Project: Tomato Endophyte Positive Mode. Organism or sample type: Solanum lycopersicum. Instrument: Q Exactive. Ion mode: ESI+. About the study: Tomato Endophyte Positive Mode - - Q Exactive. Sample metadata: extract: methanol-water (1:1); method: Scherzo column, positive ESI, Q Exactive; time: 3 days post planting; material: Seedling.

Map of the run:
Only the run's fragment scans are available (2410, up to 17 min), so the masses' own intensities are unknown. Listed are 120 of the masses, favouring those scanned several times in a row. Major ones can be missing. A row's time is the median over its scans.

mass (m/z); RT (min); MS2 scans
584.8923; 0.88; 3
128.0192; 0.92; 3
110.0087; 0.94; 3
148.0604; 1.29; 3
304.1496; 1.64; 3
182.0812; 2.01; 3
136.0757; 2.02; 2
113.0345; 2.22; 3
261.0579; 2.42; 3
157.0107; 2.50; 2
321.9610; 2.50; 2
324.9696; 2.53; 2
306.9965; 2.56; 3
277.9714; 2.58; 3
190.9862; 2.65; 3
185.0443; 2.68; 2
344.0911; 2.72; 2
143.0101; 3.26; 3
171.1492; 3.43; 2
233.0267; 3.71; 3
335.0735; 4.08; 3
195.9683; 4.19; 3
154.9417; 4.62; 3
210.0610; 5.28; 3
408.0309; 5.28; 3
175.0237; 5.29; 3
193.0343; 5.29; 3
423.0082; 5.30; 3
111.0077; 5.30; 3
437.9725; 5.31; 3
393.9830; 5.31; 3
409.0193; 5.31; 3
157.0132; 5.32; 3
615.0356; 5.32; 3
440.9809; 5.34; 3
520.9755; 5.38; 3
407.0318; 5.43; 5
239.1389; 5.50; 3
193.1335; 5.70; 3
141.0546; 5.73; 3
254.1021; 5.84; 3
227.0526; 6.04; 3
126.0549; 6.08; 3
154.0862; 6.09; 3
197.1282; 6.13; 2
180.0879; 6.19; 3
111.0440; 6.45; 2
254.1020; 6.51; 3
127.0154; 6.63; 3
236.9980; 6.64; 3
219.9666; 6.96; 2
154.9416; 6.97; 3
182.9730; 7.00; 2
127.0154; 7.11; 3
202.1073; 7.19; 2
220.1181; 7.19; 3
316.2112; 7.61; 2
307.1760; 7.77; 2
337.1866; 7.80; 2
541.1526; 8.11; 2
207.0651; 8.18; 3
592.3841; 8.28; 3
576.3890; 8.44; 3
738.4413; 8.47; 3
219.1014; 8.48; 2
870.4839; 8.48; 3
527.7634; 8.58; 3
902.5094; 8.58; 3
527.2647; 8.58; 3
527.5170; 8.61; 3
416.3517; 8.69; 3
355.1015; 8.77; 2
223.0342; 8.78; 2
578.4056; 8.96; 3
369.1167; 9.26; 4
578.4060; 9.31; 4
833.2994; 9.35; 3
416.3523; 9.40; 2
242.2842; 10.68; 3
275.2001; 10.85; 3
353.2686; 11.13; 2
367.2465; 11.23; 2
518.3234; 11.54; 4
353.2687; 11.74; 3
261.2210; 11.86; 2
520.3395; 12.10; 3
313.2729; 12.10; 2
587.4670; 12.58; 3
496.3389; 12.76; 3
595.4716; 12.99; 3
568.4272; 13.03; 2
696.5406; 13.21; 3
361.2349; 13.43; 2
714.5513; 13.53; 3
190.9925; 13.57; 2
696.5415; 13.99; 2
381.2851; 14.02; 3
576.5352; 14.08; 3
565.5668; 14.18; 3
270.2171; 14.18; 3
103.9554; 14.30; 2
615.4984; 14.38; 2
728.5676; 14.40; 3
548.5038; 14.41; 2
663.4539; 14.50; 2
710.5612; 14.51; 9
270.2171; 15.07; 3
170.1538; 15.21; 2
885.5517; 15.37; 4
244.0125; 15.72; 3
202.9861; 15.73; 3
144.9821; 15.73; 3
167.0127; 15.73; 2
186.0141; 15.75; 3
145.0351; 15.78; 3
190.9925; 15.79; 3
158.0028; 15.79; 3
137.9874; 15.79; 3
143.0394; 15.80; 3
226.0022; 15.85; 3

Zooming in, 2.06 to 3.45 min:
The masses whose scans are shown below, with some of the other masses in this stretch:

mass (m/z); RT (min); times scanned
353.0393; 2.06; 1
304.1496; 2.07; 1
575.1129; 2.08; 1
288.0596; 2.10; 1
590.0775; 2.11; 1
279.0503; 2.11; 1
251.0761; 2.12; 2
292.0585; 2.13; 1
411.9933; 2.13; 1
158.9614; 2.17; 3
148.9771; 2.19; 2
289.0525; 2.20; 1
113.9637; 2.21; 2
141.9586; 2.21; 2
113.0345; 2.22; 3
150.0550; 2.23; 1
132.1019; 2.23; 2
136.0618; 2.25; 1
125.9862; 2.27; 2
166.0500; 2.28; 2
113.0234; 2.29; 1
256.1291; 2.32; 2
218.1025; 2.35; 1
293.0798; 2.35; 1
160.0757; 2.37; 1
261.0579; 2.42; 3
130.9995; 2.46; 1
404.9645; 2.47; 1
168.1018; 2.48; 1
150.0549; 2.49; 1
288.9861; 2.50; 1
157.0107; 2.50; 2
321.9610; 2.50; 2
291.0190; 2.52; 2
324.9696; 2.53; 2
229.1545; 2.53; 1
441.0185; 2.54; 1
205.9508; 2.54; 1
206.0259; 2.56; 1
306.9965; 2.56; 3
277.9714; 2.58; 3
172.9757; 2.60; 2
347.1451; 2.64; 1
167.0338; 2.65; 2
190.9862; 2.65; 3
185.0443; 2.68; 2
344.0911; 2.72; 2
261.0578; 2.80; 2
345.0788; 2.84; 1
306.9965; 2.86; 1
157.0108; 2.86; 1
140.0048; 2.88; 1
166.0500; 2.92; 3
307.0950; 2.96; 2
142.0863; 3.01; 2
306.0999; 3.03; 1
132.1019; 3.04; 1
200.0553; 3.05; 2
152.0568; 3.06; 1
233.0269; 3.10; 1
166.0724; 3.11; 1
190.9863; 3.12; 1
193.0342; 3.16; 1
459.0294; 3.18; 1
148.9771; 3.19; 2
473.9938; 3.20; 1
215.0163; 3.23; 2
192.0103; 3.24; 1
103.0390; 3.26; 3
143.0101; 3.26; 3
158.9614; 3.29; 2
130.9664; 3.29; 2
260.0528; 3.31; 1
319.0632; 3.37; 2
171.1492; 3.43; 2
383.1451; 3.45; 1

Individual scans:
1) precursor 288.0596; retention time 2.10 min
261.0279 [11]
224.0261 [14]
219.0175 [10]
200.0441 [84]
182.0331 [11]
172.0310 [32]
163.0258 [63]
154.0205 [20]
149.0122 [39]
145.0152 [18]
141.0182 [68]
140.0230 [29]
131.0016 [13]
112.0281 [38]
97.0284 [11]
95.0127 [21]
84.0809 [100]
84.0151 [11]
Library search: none. No confident formula. Neutral losses: C6H8O6 to 112.0281. Low-mass fragments fit 97.0284 C5H5O2+, 95.0127 C5H3O2+, 84.0809 C5H10N+.

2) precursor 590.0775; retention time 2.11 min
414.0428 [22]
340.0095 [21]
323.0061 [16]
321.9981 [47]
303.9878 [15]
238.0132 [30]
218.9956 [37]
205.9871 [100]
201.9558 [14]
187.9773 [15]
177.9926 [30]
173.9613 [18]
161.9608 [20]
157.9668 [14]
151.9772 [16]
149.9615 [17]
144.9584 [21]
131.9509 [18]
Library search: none. Candidate ion formulas, none certain: C17H26N3O16P2+, score 0.48.

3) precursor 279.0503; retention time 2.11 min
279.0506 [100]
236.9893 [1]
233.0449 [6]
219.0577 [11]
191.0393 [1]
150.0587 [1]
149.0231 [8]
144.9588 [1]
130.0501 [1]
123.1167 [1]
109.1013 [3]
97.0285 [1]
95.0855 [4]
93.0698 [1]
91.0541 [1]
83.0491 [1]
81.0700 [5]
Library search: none. No confident formula. Neutral losses: CH2O2 to 233.0449. Low-mass fragments fit 130.0501 C5H8NO3+, 97.0285 C5H5O2+, 93.0698 C7H9+, 91.0541 C7H7+, 83.0491 C5H7O+.

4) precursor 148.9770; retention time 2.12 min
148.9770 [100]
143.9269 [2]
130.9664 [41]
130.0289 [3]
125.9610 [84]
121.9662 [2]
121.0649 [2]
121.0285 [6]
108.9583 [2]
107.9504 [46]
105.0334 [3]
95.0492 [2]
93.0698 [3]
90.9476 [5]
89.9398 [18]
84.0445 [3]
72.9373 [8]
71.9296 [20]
Reads as iron adduct ion (FeC2H7NO3+). (p = 0.97)

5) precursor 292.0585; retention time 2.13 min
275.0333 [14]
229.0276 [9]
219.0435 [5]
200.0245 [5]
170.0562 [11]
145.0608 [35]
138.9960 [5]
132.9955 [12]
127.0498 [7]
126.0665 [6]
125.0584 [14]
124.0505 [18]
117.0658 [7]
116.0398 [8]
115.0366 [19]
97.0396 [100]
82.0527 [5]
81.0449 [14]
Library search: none. Candidate ion formulas, none certain: C9H14N3O6S+, score 0.42. Neutral losses: NH3 to 275.0333. Low-mass fragments fit 145.0608 C5H9N2O3+, 127.0498 C5H7N2O2+, 124.0505 C5H6N3O+, 117.0658 C4H9N2O2+, 97.0396 C4H5N2O+, 81.0449 C4H5N2+.

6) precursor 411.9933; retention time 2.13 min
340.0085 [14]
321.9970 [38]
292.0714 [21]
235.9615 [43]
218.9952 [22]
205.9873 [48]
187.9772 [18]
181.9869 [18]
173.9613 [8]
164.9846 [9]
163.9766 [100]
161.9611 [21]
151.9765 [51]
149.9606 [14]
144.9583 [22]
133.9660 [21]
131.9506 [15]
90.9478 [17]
Reads as inorganic or metal-containing ion. (p = 0.80)

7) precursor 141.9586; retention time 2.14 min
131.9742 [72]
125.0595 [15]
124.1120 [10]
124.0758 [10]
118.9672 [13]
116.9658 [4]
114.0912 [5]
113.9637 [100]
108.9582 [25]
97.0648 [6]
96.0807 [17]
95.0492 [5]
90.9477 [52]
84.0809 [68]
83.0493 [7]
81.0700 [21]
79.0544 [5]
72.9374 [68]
Reads as inorganic or metal-containing ion. (p = 0.80)

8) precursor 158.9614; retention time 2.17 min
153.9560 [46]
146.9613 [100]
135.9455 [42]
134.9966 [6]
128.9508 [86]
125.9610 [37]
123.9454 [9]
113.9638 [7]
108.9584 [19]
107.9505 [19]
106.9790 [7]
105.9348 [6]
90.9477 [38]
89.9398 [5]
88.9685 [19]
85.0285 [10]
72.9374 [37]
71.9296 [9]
Reads as salt cluster ion. (p = 0.80)

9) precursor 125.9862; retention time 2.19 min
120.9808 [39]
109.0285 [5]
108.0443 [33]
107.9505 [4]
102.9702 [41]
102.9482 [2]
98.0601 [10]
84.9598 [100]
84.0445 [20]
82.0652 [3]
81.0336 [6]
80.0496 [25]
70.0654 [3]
Reads as calcium adduct ion (CaC3H4NO2+). (p = 0.65)

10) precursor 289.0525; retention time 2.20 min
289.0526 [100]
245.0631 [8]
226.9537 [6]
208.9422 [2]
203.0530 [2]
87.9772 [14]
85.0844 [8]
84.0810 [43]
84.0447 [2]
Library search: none. No confident formula. Neutral losses: CO2 to 245.0631. Low-mass fragments fit 84.0810 C5H10N+.

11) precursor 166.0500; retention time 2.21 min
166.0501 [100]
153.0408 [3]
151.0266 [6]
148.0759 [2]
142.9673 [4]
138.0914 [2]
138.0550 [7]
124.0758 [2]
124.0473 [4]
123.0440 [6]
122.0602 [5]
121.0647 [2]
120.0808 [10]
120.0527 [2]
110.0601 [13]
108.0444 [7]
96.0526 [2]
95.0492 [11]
Likely formula C8H7NO3 ([M+H]+, ion C8H8NO3+). (p = 0.86).
Assigned peaks: m/z 95.0492 C6H7O+ (C2HNO2 lost) | m/z 108.0444 C6H6NO+ (C2H2O2 lost) | m/z 110.0601 C6H8NO+ (C2O2 lost) | m/z 122.0602 C7H8NO+ (CO2 lost) | m/z 123.0440 C7H7O2+ (HNCO lost) | m/z 138.0550 C7H8NO2+ (CO lost) | m/z 151.0266 C7H5NO3+• | m/z 166.0501 precursor
Structure candidates for C8H7NO3 [M+H]+, most likely first: Coixol, COc1ccc2nc(O)oc2c1: 0.45 | 5-methoxy-3H-1,3-benzoxazol-2-one, COc1ccc2oc(=O)[nH]c2c1: 0.11 | other: 0.44

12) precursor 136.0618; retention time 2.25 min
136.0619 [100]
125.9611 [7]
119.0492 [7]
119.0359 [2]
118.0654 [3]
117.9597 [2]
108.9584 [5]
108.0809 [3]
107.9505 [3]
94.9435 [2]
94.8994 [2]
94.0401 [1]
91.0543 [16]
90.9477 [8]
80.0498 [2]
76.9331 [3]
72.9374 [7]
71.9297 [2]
Best ion formula, uncertain: C5H6N5+.

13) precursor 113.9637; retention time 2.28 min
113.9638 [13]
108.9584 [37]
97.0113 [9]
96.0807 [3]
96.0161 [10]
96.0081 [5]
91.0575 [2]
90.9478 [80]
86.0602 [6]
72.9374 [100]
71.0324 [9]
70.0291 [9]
Reads as iron adduct ion (FeC2H4NO+). (p = 0.97)

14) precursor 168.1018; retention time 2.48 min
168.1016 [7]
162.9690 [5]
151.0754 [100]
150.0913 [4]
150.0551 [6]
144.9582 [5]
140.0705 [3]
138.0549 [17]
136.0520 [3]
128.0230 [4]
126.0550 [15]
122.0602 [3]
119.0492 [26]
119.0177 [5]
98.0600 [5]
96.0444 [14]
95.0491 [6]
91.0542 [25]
Likely formula C9H13NO2 ([M+H]+, ion C9H14NO2+). (p = 0.95). Class: Phenols.
Assigned peaks: m/z 91.0542 C7H7+ (C2H7NO2 lost) | m/z 95.0491 C6H7O+ (C3H7NO lost) | m/z 96.0444 C5H6NO+ (C4H8O lost) | m/z 98.0600 C5H8NO+ (C4H6O lost) | m/z 119.0492 C8H7O+ | m/z 126.0550 C6H8NO2+ (C3H6 lost) | m/z 138.0549 C7H8NO2+ (C2H6 lost) | m/z 151.0754 C9H11O2+ (NH3 lost) | m/z 168.1016 precursor
Structure candidates for C9H13NO2 [M+H]+, most likely first: 5-(2-Aminoethyl)-2-methoxyphenol, COc1ccc(CCN)cc1O: 0.44 | 3-methoxytyramine, COc1cc(CCN)ccc1O: 0.06 | other: 0.50

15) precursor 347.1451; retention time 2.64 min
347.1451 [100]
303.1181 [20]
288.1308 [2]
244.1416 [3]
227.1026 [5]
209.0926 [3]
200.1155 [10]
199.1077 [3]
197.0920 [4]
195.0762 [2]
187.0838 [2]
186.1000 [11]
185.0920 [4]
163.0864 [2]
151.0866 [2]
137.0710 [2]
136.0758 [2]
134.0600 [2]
C14H22N2O8, [M+H]+: Porphyra-334 or an isomer (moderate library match). COC1=C(NC(C(=O)O)C(C)O)CC(O)(CO)CC1=NCC(=O)O. (Carboxylic acids and derivatives).
Assigned peaks: m/z 137.0710 C7H9N2O+ | m/z 163.0864 C9H11N2O+ | m/z 185.0920 C8H13N2O3+ | m/z 195.0762 C9H11N2O3+ | m/z 197.0920 C9H13N2O3+ | m/z 199.1077 C9H15N2O3+ | m/z 209.0926 C10H13N2O3+ | m/z 227.1026 C10H15N2O4+ | m/z 303.1181 C12H19N2O7+ (C2H4O lost) | m/z 347.1451 precursor

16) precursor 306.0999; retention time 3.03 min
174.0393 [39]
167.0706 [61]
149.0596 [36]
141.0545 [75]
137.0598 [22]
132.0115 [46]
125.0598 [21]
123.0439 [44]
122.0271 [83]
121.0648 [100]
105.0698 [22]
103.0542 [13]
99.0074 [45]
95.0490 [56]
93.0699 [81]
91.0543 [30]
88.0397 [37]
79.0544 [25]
Likely formula C12H19NO6S ([M+H]+, ion C12H20NO6S+). (p = 0.97). Class: Carboxylic acids and derivatives.
Assigned peaks: m/z 79.0544 C6H7+ | m/z 88.0397 C3H6NO2+ | m/z 91.0543 C7H7+ | m/z 93.0699 C7H9+ | m/z 95.0490 C6H7O+ | m/z 99.0074 C4H3O3+ | m/z 103.0542 C8H7+ | m/z 105.0698 C8H9+ | m/z 121.0648 C8H9O+ | m/z 122.0271 C3H8NO2S+ | m/z 123.0439 C7H7O2+ | m/z 125.0598 C7H9O2+ | m/z 132.0115 C4H6NO2S+ | m/z 137.0598 C8H9O2+ | m/z 141.0545 C7H9O3+ | m/z 149.0596 C9H9O2+ | m/z 167.0706 C9H11O3+ | m/z 174.0393 C6H8NO5+

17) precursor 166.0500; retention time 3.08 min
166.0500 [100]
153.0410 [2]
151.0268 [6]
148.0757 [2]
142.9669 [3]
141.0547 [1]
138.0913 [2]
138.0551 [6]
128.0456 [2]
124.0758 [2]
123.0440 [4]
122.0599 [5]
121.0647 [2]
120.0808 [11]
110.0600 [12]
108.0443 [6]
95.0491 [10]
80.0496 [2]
Likely formula C8H7NO3 ([M+H]+, ion C8H8NO3+). (p = 0.87).
Assigned peaks: m/z 80.0496 C5H6N+ (C3H2O3 lost) | m/z 95.0491 C6H7O+ (C2HNO2 lost) | m/z 108.0443 C6H6NO+ (C2H2O2 lost) | m/z 110.0600 C6H8NO+ (C2O2 lost) | m/z 122.0599 C7H8NO+ (CO2 lost) | m/z 123.0440 C7H7O2+ (HNCO lost) | m/z 138.0551 C7H8NO2+ (CO lost) | m/z 151.0268 C7H5NO3+• | m/z 166.0500 precursor
Structure candidates for C8H7NO3 [M+H]+, most likely first: Coixol, COc1ccc2nc(O)oc2c1: 0.45 | 5-methoxy-3H-1,3-benzoxazol-2-one, COc1ccc2oc(=O)[nH]c2c1: 0.11 | other: 0.44

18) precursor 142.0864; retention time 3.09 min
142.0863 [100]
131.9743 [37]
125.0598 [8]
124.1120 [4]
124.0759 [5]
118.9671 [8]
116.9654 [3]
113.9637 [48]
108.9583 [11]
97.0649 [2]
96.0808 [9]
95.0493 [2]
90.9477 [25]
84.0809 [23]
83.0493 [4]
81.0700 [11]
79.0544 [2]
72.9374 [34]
Best ion formula, uncertain: C7H12NO2+.

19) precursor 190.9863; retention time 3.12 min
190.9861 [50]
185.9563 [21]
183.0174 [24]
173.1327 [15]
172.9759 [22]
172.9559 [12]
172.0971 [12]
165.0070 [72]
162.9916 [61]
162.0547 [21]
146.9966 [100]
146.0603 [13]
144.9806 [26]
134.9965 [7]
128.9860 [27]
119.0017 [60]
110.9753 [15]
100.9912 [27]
Reads as calcium adduct ion (CaC4H7O6+). (p = 0.96)

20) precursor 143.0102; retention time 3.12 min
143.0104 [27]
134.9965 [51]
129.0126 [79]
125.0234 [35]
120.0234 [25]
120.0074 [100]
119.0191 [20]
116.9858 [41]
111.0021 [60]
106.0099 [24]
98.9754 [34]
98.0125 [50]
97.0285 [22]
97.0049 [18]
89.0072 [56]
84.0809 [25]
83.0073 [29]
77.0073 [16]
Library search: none. No confident formula. Neutral losses: CH2O2 to 97.0049.

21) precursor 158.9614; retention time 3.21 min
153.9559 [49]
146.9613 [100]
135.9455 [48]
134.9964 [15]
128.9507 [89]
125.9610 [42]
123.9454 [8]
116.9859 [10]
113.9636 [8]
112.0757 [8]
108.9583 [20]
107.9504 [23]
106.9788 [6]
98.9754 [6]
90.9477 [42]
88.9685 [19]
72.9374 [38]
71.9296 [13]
Reads as salt cluster ion. (p = 0.80)

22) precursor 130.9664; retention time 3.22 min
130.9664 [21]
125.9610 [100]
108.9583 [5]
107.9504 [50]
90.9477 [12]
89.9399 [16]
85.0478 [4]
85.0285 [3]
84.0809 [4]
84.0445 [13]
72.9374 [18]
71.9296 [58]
Reads as inorganic or metal-containing ion. (p = 0.80)

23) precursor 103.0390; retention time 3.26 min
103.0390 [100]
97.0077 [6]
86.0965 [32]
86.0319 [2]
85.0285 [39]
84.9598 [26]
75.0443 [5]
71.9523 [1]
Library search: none. No confident formula. Neutral losses: H2O to 85.0285, CO to 75.0443. Low-mass fragments fit 85.0285 C4H5O2+, 75.0443 C3H7O2+.

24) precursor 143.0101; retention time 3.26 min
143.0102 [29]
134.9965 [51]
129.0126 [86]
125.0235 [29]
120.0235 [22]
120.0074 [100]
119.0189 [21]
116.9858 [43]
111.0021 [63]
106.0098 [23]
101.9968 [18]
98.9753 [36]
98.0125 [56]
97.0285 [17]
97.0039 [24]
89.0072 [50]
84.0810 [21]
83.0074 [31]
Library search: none. No confident formula. Neutral losses: CH2O2 to 97.0039.

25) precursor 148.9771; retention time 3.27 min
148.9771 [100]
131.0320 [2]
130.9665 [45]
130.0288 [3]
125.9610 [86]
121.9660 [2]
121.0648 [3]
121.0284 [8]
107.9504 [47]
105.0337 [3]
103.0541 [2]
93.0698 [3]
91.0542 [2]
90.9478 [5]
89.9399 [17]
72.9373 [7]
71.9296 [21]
Reads as iron adduct ion (FeC2H7NO3+). (p = 0.97)

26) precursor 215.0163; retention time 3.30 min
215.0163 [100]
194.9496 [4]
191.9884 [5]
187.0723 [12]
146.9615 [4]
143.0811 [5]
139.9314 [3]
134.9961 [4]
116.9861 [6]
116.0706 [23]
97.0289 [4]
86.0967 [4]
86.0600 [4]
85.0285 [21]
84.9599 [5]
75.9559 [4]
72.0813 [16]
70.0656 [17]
Reads as inorganic or metal-containing ion. This scan alone may not settle the call. (p = 0.78)

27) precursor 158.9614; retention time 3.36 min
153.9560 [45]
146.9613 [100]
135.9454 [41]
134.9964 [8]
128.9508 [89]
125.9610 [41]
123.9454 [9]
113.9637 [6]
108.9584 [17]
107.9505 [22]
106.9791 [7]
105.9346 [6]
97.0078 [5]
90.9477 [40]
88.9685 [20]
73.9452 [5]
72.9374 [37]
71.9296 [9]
Reads as salt cluster ion. (p = 0.80)

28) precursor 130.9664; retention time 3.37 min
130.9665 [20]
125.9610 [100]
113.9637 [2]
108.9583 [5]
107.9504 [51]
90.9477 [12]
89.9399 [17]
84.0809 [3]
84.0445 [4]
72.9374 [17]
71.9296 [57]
Reads as inorganic or metal-containing ion. (p = 0.80)

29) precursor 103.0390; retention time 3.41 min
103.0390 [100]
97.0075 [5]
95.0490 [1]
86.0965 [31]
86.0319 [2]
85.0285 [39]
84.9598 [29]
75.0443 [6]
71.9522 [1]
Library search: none. No confident formula. Neutral losses: H2O to 85.0285, CO to 75.0443. Low-mass fragments fit 85.0285 C4H5O2+, 75.0443 C3H7O2+.

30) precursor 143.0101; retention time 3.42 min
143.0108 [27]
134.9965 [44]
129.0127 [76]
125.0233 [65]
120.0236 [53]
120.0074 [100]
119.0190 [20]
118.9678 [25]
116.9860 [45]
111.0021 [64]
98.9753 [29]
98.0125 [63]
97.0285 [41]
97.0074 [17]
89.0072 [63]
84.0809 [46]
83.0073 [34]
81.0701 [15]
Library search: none. No confident formula.

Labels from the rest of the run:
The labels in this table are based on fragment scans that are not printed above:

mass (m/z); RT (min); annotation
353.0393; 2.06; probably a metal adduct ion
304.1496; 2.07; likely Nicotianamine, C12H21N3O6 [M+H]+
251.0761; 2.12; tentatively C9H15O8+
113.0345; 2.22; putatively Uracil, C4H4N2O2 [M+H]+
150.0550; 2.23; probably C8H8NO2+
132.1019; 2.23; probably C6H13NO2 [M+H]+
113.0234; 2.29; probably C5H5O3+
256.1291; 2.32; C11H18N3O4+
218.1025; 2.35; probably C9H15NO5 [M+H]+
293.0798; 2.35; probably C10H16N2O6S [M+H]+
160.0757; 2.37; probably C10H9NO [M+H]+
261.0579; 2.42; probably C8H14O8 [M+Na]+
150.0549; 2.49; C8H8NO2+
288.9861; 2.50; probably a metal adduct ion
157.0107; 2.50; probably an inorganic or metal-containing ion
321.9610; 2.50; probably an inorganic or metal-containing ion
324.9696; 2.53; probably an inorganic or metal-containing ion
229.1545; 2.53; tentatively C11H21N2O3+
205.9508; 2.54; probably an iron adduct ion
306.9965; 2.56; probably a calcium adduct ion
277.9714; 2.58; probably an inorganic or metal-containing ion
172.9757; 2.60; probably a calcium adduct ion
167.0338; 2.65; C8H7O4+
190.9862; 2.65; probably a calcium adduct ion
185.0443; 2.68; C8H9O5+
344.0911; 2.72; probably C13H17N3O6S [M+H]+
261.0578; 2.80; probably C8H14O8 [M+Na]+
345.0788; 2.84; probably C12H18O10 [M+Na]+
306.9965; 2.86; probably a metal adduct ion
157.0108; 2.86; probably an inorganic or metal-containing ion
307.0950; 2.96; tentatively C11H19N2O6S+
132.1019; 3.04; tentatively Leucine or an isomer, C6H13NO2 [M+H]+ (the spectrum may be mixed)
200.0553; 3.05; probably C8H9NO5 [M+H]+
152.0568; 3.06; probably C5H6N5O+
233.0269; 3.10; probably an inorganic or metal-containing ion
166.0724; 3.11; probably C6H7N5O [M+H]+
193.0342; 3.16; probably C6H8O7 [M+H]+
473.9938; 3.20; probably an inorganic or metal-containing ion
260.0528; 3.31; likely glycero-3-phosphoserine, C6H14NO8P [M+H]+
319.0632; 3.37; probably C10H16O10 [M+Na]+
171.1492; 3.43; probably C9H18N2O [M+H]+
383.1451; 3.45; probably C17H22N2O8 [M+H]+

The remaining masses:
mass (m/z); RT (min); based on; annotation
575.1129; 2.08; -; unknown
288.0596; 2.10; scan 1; unknown
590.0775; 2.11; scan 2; unknown
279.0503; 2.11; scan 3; unknown
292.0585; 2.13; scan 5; unknown
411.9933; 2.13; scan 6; probably an inorganic or metal-containing ion
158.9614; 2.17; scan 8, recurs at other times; probably a salt cluster ion (perhaps background, or a peak's tail)
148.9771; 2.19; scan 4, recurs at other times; probably an iron adduct ion (perhaps background, or a peak's tail)
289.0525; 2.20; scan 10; unknown
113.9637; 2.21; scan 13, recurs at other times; probably an iron adduct ion (perhaps background, or a peak's tail)
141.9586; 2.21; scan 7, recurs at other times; probably an inorganic or metal-containing ion (perhaps background, or a peak's tail)
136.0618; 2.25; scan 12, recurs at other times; tentatively C5H6N5+ (perhaps background, or a peak's tail)
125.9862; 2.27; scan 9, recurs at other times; probably a calcium adduct ion (perhaps background, or a peak's tail)
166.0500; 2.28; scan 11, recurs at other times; probably C8H7NO3 [M+H]+ (perhaps background, or a peak's tail)
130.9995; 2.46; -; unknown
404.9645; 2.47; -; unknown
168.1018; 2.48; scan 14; probably C9H13NO2 [M+H]+
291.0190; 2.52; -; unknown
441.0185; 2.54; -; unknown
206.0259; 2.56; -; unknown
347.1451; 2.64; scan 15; tentatively Porphyra-334 or an isomer, C14H22N2O8 [M+H]+
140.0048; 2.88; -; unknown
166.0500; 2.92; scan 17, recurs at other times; probably C8H7NO3 [M+H]+ (perhaps background, or a peak's tail)
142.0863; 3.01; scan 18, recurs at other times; tentatively C7H12NO2+ (perhaps background, or a peak's tail)
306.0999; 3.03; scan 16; probably C12H19NO6S [M+H]+
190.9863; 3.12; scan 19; probably a calcium adduct ion
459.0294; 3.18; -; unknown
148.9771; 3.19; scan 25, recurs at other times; probably an iron adduct ion (perhaps background, or a peak's tail)
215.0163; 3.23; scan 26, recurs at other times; probably an inorganic or metal-containing ion (perhaps background, or a peak's tail)
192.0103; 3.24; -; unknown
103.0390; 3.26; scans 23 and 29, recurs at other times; unknown (perhaps background, or a peak's tail)
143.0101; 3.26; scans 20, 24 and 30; unknown
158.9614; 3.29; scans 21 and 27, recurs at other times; probably a salt cluster ion (perhaps background, or a peak's tail)
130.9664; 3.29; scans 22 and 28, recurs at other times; probably an inorganic or metal-containing ion (perhaps background, or a peak's tail)